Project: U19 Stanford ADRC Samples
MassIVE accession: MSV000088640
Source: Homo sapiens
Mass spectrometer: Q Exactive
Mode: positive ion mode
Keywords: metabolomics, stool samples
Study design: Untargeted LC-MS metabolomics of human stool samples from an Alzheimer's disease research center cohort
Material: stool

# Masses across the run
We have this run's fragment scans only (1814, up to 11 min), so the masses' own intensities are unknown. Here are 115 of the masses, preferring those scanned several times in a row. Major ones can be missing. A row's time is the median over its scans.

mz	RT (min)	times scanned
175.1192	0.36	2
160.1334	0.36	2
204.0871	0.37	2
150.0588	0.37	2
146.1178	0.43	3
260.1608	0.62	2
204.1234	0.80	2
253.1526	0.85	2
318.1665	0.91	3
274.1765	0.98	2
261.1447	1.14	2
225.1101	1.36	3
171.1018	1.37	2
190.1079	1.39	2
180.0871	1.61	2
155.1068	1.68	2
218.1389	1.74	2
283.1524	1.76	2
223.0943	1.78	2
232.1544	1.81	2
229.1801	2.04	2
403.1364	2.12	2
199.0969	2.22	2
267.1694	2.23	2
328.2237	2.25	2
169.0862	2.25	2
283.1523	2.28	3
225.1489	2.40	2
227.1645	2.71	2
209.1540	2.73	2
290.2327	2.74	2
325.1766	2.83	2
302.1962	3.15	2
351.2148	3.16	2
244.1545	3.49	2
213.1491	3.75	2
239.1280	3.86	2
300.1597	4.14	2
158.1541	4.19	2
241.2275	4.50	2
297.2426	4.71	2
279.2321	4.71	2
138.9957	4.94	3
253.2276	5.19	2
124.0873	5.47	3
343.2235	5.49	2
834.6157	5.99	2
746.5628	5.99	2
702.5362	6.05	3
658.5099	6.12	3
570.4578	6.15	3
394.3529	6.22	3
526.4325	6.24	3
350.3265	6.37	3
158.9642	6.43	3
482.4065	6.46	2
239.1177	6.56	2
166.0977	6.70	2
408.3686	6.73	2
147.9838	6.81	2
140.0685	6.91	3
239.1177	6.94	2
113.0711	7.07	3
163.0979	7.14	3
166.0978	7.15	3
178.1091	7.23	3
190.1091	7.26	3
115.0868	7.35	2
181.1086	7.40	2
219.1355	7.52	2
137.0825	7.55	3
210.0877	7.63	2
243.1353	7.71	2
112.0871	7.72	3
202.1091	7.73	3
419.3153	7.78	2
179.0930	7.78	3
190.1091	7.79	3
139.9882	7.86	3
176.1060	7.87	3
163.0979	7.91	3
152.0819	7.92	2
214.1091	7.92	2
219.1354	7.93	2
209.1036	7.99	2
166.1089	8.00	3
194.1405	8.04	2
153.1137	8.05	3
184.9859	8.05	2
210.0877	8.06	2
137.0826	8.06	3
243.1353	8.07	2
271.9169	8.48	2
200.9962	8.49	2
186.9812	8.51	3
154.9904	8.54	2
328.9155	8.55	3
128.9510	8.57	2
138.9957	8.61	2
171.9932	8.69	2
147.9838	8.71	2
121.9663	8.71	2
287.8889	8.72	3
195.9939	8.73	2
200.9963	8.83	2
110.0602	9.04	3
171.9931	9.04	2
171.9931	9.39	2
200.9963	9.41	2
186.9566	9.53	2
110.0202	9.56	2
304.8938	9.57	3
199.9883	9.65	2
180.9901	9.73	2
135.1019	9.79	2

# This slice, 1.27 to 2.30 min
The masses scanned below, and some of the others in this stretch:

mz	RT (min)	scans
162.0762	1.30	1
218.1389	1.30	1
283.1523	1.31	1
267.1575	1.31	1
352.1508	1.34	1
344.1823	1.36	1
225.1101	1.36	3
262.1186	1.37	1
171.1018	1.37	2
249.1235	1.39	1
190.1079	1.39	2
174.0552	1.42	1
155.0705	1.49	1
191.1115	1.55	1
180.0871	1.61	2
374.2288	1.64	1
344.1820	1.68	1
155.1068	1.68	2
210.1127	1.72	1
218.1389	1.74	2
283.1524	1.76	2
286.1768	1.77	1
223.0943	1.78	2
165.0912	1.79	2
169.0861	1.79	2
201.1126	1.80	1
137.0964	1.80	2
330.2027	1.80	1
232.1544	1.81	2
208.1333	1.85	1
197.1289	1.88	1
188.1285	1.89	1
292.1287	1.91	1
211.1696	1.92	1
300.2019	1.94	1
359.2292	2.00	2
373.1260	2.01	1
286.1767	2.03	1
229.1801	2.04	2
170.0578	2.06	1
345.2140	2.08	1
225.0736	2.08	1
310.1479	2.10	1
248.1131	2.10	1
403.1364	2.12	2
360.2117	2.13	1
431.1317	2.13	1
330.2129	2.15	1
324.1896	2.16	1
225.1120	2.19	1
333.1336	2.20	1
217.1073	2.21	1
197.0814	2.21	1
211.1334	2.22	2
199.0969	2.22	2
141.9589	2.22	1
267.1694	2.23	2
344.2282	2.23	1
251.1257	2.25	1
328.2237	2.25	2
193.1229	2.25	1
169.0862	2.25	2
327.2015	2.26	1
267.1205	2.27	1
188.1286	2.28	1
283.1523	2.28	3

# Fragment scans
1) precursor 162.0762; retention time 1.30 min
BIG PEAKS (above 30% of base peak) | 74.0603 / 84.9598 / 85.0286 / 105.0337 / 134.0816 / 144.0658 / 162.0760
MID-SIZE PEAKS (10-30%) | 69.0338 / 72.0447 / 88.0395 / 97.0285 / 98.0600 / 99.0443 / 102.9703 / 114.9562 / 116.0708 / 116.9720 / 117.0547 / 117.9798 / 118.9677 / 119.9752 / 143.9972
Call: Composition C6H12NO4+; not identified further.
Peak assignments:
- 69.0338: C4H5O+ (loss of C2H7NO3)
- 72.0447: C3H6NO+ (loss of C3H6O3)
- 74.0603: C3H8NO+ (loss of C3H4O3)
- 85.0286: C4H5O2+ (loss of C2H7NO2)
- 88.0395: C3H6NO2+ (loss of C3H6O2)
- 97.0285: C5H5O2+
- 98.0600: C5H8NO+ (loss of CH2O2 + H2O)
- 99.0443: C5H7O2+ (loss of CH5NO2)
- 116.0708: C5H10NO2+ (loss of CH2O2)
- 117.0547: C5H9O3+ (loss of CH3NO)
- 134.0816: C5H12NO3+ (loss of CO)
- 144.0658: C6H10NO3+ (loss of H2O)
- 162.0760: C6H12NO4+ precursor

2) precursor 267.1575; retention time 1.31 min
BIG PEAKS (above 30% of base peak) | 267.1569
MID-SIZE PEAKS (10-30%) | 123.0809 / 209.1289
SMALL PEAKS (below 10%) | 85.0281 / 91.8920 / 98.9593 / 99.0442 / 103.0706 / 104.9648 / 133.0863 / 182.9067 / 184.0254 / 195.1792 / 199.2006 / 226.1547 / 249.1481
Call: Precursor loses H2O to 249.1481. Small ions: 133.0863 C6H13O3+, 99.0442 C5H7O2+, 85.0281 C4H5O2+. Commonly read as 133.0863 (polyethylene glycol unit), though other structures fit.

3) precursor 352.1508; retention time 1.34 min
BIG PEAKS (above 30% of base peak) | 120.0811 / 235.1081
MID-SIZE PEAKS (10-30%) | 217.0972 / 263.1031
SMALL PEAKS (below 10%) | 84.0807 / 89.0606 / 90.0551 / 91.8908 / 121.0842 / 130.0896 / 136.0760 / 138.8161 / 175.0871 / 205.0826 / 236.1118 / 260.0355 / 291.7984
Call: [M+H]+ of C16H21N3O6; probably Phe-Asp-Ala, CC(NC(=O)C(CC(=O)O)NC(=O)C(N)Cc1ccccc1)C(=O)O or a near isomer. Likely class: Polypeptides.
Peak assignments:
- 90.0551: C3H8NO2+
- 120.0811: C8H10N+
- 136.0760: C8H10NO+
- 175.0871: C10H11N2O+
- 205.0826: C7H13N2O5+
- 217.0972: C12H13N2O2+
- 235.1081: C12H15N2O3+
- 263.1031: C13H15N2O4+ (loss of C3H7NO2)

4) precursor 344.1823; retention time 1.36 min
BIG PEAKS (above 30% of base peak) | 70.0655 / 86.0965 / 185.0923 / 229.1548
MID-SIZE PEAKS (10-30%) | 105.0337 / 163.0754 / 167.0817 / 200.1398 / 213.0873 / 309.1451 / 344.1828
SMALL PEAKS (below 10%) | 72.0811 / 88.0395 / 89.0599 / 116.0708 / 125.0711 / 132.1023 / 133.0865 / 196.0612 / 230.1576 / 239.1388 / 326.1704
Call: Tentatively Asp-Pro-Ile, CCC(C)C(NC(=O)C1CCCN1C(=O)C(N)CC(=O)O)C(=O)O or a related isomer (C15H25N3O6, [M+H]+).
Peak assignments:
- 70.0655: C4H8N+
- 72.0811: C4H10N+
- 86.0965: C5H12N+
- 88.0395: C3H6NO2+
- 89.0599: C4H9O2+
- 105.0337: C7H5O+
- 116.0708: C5H10NO2+
- 125.0711: C6H9N2O+
- 132.1023: C6H14NO2+
- 133.0865: C6H13O3+
- 163.0754: C10H11O2+
- 167.0817: C8H11N2O2+
- 185.0923: C8H13N2O3+
- 196.0612: C9H10NO4+
- 200.1398: C9H18N3O2+
- 213.0873: C9H13N2O4+
- 229.1548: C11H21N2O3+
- 239.1388: C12H19N2O3+
- 309.1451: C15H21N2O5+ (loss of H2O + NH3)
- 344.1828: C15H26N3O6+ precursor
Possible structures for C15H25N3O6 [M+H]+ (probability):
- Asp-Pro-Ile, CCC(C)C(NC(=O)C1CCCN1C(=O)C(N)CC(=O)O)C(=O)O, p=24%
- Asp-Pro-Leu, CC(C)CC(NC(=O)C1CCCN1C(=O)C(N)CC(=O)O)C(=O)O, p=16%
- none of these, p=60%

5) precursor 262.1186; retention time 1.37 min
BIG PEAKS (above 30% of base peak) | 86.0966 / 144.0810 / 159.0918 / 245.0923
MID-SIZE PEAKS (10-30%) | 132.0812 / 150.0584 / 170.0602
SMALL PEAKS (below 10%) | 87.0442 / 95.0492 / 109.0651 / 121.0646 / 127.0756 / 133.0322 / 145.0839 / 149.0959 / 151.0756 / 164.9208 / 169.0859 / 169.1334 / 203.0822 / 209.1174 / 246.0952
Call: [M+H]+ of C13H15N3O3; probably Trp-gly, NC(Cc1c[nH]c2ccccc12)C(=O)NCC(=O)O or a near isomer. Likely class: Carboxylic acids and derivatives.
Peak assignments:
- 86.0966: C5H12N+
- 87.0442: C4H7O2+
- 95.0492: C6H7O+
- 109.0651: C7H9O+
- 121.0646: C8H9O+
- 127.0756: C7H11O2+
- 132.0812: C9H10N+
- 144.0810: C10H10N+
- 149.0959: C10H13O+
- 151.0756: C9H11O2+
- 159.0918: C10H11N2+
- 169.0859: C9H13O3+ (loss of C4H3N3)
- 170.0602: C11H8NO+ (loss of C2H8N2O2)
- 203.0822: C11H11N2O2+ (loss of C2H5NO)
- 245.0923: C13H13N2O3+ (loss of NH3)

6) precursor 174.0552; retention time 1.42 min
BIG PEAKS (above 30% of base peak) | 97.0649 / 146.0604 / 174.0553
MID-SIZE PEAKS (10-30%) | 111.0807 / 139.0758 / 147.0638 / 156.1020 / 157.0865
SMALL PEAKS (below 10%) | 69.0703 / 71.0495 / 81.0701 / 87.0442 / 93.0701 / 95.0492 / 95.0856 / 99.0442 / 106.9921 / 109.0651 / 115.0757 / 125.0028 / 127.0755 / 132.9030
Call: C10H8NO2+; most likely C10H7NO2 as [M+H]+. No structure assigned.

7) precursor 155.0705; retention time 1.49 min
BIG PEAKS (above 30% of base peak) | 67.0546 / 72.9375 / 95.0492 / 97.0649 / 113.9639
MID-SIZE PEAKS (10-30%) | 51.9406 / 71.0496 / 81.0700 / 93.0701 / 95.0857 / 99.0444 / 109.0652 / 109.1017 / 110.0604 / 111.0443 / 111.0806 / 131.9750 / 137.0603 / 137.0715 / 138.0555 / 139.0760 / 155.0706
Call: Composition C8H11O3+; not identified further.
Peak assignments:
- 67.0546: C5H7+ (loss of C3H4O3)
- 71.0496: C4H7O+ (loss of C4H4O2)
- 81.0700: C6H9+ (loss of C2H2O3)
- 93.0701: C7H9+ (loss of CH2O3)
- 95.0492: C6H7O+ (loss of C2H4O2)
- 97.0649: C6H9O+ (loss of C2H2O2)
- 99.0444: C5H7O2+ (loss of C3H4O)
- 109.0652: C7H9O+ (loss of CH2O2)
- 111.0443: C6H7O2+ (loss of C2H4O)
- 111.0806: C7H11O+ (loss of CO2)
- 137.0603: C8H9O2+ (loss of H2O)
- 155.0706: C8H11O3+ precursor

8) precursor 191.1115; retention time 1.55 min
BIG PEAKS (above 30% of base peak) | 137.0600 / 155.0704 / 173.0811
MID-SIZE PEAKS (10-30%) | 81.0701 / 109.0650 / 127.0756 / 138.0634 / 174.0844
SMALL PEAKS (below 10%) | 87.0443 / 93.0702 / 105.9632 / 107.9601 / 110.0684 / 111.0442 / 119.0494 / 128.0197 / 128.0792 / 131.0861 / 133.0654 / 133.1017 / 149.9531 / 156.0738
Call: C8H16NO4+; most likely C8H12O4 as [M+NH4]+. No structure assigned. What was isolated is the M+1 isotope of that ion.

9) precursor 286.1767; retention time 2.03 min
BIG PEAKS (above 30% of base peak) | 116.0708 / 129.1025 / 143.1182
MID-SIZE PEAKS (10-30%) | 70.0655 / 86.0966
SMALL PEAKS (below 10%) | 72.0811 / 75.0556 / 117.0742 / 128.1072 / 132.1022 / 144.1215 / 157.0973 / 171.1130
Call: Tentatively Gly-Ile-Pro, CCC(C)C(NC(=O)CN)C(=O)N1CCCC1C(=O)O or a related isomer (C13H23N3O4, [M+H]+). Likely class: Carboxylic acids and derivatives.
Peak assignments:
- 70.0655: C4H8N+
- 72.0811: C4H10N+
- 86.0966: C5H12N+
- 116.0708: C5H10NO2+
- 128.1072: C7H14NO+
- 129.1025: C6H13N2O+
- 132.1022: C6H14NO2+
- 143.1182: C7H15N2O+
- 157.0973: C7H13N2O2+
- 171.1130: C8H15N2O2+

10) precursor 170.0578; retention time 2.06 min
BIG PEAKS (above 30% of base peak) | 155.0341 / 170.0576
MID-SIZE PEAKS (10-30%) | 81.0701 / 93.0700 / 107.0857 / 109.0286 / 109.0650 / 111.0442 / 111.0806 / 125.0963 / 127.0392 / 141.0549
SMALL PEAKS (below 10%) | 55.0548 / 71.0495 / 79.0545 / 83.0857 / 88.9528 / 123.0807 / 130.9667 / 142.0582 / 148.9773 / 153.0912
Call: Small ions: 155.0341 C7H7O4+, 141.0549 C7H9O3+, 127.0392 C6H7O3+, 111.0442 C6H7O2+, 109.0650 C7H9O+, 109.0286 C6H5O2+, 93.0700 C7H9+, 79.0545 C6H7+, 71.0495 C4H7O+, 55.0548 C4H7+. Candidate ion formulas, none certain: C4H13NO4P+, score 0.33.

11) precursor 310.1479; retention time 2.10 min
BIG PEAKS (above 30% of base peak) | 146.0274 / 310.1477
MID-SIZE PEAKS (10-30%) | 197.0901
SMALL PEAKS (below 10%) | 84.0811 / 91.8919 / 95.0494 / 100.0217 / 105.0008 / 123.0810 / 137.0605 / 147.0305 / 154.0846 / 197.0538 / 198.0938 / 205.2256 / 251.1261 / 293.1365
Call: Small ions: 137.0605 C8H9O2+, 123.0810 C8H11O+, 95.0494 C6H7O+, 84.0811 C5H10N+.

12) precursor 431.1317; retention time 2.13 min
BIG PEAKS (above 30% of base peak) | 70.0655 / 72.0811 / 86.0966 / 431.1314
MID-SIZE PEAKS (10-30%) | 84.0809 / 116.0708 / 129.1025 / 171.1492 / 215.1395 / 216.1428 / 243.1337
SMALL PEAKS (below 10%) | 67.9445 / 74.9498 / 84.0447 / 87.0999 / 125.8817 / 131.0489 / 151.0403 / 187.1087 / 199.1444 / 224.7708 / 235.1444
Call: Small ions: 171.1492 C9H19N2O+, 131.0489 C9H7O+, 129.1025 C6H13N2O+, 116.0708 C5H10NO2+, 86.0966 C5H12N+, 84.0809 C5H10N+, 84.0447 C4H6NO+, 72.0811 C4H10N+, 70.0655 C4H8N+. Commonly read as 86.0966 (leucine or isoleucine immonium), 70.0655 (proline immonium), though other structures fit. Candidate ion formulas, none certain: C18H19N6O7+, score 0.14; C18H27N2O6S2+, score 0.10.

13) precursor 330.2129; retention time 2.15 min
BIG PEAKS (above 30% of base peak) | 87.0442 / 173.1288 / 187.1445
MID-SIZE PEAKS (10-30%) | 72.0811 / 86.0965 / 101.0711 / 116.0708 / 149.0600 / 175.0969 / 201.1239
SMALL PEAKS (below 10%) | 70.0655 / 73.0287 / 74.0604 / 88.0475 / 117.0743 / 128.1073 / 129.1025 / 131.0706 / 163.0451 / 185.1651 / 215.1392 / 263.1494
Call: Small ions: 173.1288 C8H17N2O2+, 116.0708 C5H10NO2+, 101.0711 C4H9N2O+, 87.0442 C4H7O2+, 86.0965 C5H12N+, 74.0604 C3H8NO+, 72.0811 C4H10N+, 70.0655 C4H8N+.

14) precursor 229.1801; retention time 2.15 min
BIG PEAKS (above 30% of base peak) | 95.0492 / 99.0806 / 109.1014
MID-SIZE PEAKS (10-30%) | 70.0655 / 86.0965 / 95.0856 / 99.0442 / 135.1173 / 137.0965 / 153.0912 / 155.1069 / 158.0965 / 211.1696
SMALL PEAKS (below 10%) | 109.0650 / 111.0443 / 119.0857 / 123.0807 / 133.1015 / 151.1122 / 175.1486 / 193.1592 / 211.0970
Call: Precursor loses H2O to 211.1696. Small ions: 155.1069 C9H15O2+, 109.1014 C8H13+, 99.0806 C6H11O+, 99.0442 C5H7O2+, 95.0856 C7H11+.

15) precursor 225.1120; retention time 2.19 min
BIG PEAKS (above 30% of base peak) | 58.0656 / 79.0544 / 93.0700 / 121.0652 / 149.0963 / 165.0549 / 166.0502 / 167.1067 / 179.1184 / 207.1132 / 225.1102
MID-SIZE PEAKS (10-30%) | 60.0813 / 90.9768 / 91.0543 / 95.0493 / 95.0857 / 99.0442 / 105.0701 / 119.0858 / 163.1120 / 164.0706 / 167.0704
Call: Precursor loses C5H8O4 to 93.0700, C6H10O4 to 79.0544. Small ions: 163.1120 C11H15O+, 149.0963 C10H13O+, 121.0652 C8H9O+, 119.0858 C9H11+, 105.0701 C8H9+, 99.0442 C5H7O2+, 95.0857 C7H11+, 95.0493 C6H7O+, 93.0700 C7H9+, 91.0543 C7H7+, 79.0544 C6H7+, 60.0813 C3H10N+, 58.0656 C3H8N+. Commonly read as 91.0543 (benzyl or tropylium), though other structures fit.

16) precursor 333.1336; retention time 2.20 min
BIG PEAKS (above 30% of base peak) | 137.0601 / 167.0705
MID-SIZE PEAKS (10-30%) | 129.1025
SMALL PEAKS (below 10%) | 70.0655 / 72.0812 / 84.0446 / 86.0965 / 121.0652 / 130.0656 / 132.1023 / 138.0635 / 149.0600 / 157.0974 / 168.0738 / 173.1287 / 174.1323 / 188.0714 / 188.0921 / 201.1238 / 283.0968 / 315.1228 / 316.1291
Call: Possibly a dimer of the ion at 167.0705. Small ions: 173.1287 C8H17N2O2+, 157.0974 C7H13N2O2+, 137.0601 C8H9O2+, 129.1025 C6H13N2O+. Candidate ion formulas, none certain: C10H27N2O6P2+, score 0.11.

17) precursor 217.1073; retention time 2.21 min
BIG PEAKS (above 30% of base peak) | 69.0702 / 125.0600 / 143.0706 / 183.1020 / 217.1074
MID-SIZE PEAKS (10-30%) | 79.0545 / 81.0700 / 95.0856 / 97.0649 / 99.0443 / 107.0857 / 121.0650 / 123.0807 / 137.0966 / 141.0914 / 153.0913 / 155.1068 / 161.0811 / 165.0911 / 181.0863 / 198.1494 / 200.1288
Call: Composition C10H17O5+; not identified further.
Peak assignments:
- 69.0702: C5H9+
- 79.0545: C6H7+
- 81.0700: C6H9+
- 95.0856: C7H11+
- 97.0649: C6H9O+
- 99.0443: C5H7O2+
- 107.0857: C8H11+
- 121.0650: C8H9O+
- 123.0807: C8H11O+ (loss of C2H6O4)
- 125.0600: C7H9O2+ (loss of C3H8O3)
- 137.0966: C9H13O+ (loss of CH4O4)
- 141.0914: C8H13O2+ (loss of C2H4O3)
- 143.0706: C7H11O3+ (loss of C3H6O2)
- 153.0913: C9H13O2+ (loss of CH2O2 + H2O)
- 155.1068: C9H15O2+ (loss of CH2O3)
- 161.0811: C7H13O4+ (loss of C3H4O)
- 181.0863: C10H13O3+ (loss of 2 H2O)
- 217.1074: C10H17O5+ precursor

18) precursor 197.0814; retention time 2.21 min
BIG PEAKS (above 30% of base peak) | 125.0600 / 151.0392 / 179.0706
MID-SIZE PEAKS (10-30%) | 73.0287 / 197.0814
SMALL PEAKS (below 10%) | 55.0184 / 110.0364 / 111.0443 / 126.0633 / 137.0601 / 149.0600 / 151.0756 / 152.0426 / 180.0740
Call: Tentatively beta-Hydroxypropiovanillone, COc1cc(C(=O)CCO)ccc1O (C10H12O4, [M+H]+). Likely class: Organooxygen compounds.
Peak assignments:
- 73.0287: C3H5O2+
- 125.0600: C7H9O2+ (loss of C3H4O2)
- 151.0392: C8H7O3+ (loss of C2H6O)
- 179.0706: C10H11O3+ (loss of H2O)
- 197.0814: C10H13O4+ precursor
Possible structures for C10H12O4 [M+H]+ (probability):
- beta-Hydroxypropiovanillone, COc1cc(C(=O)CCO)ccc1O, p=57%
- 3-hydroxy-1-(3-hydroxy-4-methoxyphenyl)propan-1-one, COc1ccc(C(=O)CCO)cc1O, p=3%
- none of these, p=40%

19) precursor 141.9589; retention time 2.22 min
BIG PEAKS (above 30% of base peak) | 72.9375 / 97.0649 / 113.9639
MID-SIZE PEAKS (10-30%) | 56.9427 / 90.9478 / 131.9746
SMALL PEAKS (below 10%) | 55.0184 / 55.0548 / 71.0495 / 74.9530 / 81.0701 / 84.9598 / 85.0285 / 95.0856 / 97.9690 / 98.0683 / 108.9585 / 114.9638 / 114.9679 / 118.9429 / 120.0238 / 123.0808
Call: Reads as iron adduct ion (FeC3H4NO2+).

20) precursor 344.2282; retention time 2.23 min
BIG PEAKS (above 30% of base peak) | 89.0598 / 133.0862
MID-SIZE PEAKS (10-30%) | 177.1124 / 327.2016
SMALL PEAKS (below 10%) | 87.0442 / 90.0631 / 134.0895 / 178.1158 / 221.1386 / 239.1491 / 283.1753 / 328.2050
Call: C14H30O8, seen as [M+NH4]+; assigned to heptaethylene glycol, OCCOCCOCCOCCOCCOCCOCCO. Likely class: Organooxygen compounds.
Peak assignments:
- 89.0598: C4H9O2+ (*CCOCCO)
- 133.0862: C6H13O3+ (*CCOCCOCCO)
- 177.1124: C8H17O4+ (*CCOCCOCCOCCO)
- 327.2016: C14H31O8+ (loss of NH3)
Possible structures for C14H30O8 [M+NH4]+ (probability):
- heptaethylene glycol, OCCOCCOCCOCCOCCOCCOCCO, p=96%
- none of these, p=4%

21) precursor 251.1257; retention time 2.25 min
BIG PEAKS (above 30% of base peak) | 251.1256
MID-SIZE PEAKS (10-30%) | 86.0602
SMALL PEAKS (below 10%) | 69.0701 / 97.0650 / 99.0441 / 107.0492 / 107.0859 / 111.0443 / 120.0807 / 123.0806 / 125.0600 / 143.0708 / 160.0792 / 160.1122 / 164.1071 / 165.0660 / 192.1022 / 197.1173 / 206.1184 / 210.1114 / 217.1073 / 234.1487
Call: Small ions: 160.1122 C11H14N+, 143.0708 C7H11O3+, 125.0600 C7H9O2+, 123.0806 C8H11O+, 120.0807 C8H10N+, 111.0443 C6H7O2+, 107.0859 C8H11+, 99.0441 C5H7O2+, 97.0650 C6H9O+, 86.0602 C4H8NO+, 69.0701 C5H9+. Commonly read as 120.0807 (phenylalanine immonium), though other structures fit.

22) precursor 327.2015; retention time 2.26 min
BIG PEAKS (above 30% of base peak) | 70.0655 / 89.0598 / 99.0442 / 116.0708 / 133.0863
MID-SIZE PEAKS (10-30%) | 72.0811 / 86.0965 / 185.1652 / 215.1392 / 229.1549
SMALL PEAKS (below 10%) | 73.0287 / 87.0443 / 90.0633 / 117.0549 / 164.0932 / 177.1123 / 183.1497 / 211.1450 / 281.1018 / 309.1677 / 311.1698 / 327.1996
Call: Elutes with scan 20, and together they fit one molecule, C14H30O8, as [M+NH4]+ there and [M+H]+ here. Going by this scan only: Small ions: 164.0932 C7H10N5+, 133.0863 C6H13O3+, 117.0549 C5H9O3+, 116.0708 C5H10NO2+, 99.0442 C5H7O2+, 89.0598 C4H9O2+, 86.0965 C5H12N+, 73.0287 C3H5O2+, 72.0811 C4H10N+, 70.0655 C4H8N+. Commonly read as 133.0863 (polyethylene glycol unit), 89.0598 (polyethylene glycol unit), 86.0965 (leucine or isoleucine immonium), though other structures fit.

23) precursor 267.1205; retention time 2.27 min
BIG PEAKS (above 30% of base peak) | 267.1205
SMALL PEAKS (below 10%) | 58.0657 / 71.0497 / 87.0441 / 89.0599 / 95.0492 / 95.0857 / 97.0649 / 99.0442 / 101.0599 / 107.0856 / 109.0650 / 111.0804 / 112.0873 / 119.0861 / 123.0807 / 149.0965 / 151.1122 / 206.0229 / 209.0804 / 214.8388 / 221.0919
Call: C12H20NaO5+; most likely C12H20O5 as [M+Na]+. No structure assigned. A better scan would help confirm this.
Peak assignments:
- 71.0497: C4H7O+
- 87.0441: C4H7O2+
- 89.0599: C4H9O2+
- 95.0492: C6H7O+
- 95.0857: C7H11+
- 97.0649: C6H9O+
- 99.0442: C5H7O2+
- 101.0599: C5H9O2+
- 107.0856: C8H11+
- 109.0650: C7H9O+
- 111.0804: C7H11O+
- 119.0861: C9H11+
- 123.0807: C8H11O+
- 149.0965: C10H13O+
- 151.1122: C10H15O+
- 267.1205: C12H20NaO5+ precursor

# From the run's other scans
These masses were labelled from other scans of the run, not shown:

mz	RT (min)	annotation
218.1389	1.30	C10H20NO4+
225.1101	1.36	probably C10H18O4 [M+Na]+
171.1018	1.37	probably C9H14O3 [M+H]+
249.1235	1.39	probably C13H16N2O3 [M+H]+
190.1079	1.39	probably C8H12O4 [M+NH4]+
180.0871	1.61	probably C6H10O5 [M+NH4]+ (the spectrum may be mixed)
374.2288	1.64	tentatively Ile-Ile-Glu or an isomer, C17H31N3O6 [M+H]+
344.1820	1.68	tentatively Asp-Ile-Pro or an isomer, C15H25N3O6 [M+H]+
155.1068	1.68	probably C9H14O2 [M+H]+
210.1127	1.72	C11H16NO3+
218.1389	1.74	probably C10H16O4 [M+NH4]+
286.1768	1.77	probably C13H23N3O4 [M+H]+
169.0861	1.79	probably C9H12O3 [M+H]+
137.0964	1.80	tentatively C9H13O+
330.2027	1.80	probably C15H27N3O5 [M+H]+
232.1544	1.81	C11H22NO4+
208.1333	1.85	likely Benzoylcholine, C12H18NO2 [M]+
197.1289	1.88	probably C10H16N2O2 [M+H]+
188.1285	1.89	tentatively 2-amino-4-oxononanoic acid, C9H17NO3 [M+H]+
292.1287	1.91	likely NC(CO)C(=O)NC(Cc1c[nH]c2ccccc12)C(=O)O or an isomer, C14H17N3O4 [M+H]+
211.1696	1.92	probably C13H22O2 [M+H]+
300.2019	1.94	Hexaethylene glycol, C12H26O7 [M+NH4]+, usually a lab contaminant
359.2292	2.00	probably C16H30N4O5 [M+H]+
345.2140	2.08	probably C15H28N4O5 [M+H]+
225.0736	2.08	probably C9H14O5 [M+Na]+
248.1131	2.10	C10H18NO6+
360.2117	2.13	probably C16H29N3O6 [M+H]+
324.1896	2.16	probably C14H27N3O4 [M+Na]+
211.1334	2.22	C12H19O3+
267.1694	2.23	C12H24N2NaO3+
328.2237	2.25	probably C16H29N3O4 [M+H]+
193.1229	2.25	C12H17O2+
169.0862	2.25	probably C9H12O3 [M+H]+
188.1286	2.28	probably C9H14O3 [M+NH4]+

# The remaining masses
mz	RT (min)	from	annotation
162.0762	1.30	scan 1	C6H12NO4+
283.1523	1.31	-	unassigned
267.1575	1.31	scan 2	unassigned
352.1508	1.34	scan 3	likely Phe-Asp-Ala or an isomer, C16H21N3O6 [M+H]+
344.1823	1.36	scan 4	tentatively Asp-Pro-Ile or an isomer, C15H25N3O6 [M+H]+
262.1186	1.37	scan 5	likely Trp-gly or an isomer, C13H15N3O3 [M+H]+
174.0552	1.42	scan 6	probably C10H7NO2 [M+H]+
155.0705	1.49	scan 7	C8H11O3+
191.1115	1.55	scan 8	perhaps an isotope peak of C8H16NO4+
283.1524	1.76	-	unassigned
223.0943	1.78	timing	probably [M+Na]+ of the molecule that gives 218.1389 (C10H16O4)
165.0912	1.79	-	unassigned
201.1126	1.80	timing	probably [M+H]+ of the molecule that gives 218.1389 (C10H16O4)
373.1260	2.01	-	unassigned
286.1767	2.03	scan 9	tentatively Gly-Ile-Pro or an isomer, C13H23N3O4 [M+H]+
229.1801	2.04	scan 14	unassigned
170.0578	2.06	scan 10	unassigned
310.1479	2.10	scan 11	unassigned
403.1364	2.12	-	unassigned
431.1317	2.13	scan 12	unassigned
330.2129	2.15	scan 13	unassigned
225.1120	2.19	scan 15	unassigned
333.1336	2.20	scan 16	unassigned
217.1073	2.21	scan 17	C10H17O5+
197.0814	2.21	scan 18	tentatively beta-Hydroxypropiovanillone, C10H12O4 [M+H]+
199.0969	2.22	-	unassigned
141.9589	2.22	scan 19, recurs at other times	probably an iron adduct ion (perhaps background, or a peak's tail)
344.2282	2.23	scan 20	heptaethylene glycol, C14H30O8 [M+NH4]+, usually a lab contaminant
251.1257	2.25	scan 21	unassigned
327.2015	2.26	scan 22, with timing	probably [M+H]+ of the molecule that gives 344.2282 (heptaethylene glycol), usually a lab contaminant
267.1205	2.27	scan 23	probably C12H20O5 [M+Na]+
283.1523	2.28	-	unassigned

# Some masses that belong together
- At 1.74 min, 3 masses probably come from one molecule, C10H16O4: 218.1389 [M+NH4]+, 201.1126 [M+H]+ and 223.0943 [M+Na]+.
- At 2.23 min, 2 masses probably come from one molecule, heptaethylene glycol (C14H30O8), usually a lab contaminant: 344.2282 [M+NH4]+ and 327.2015 [M+H]+.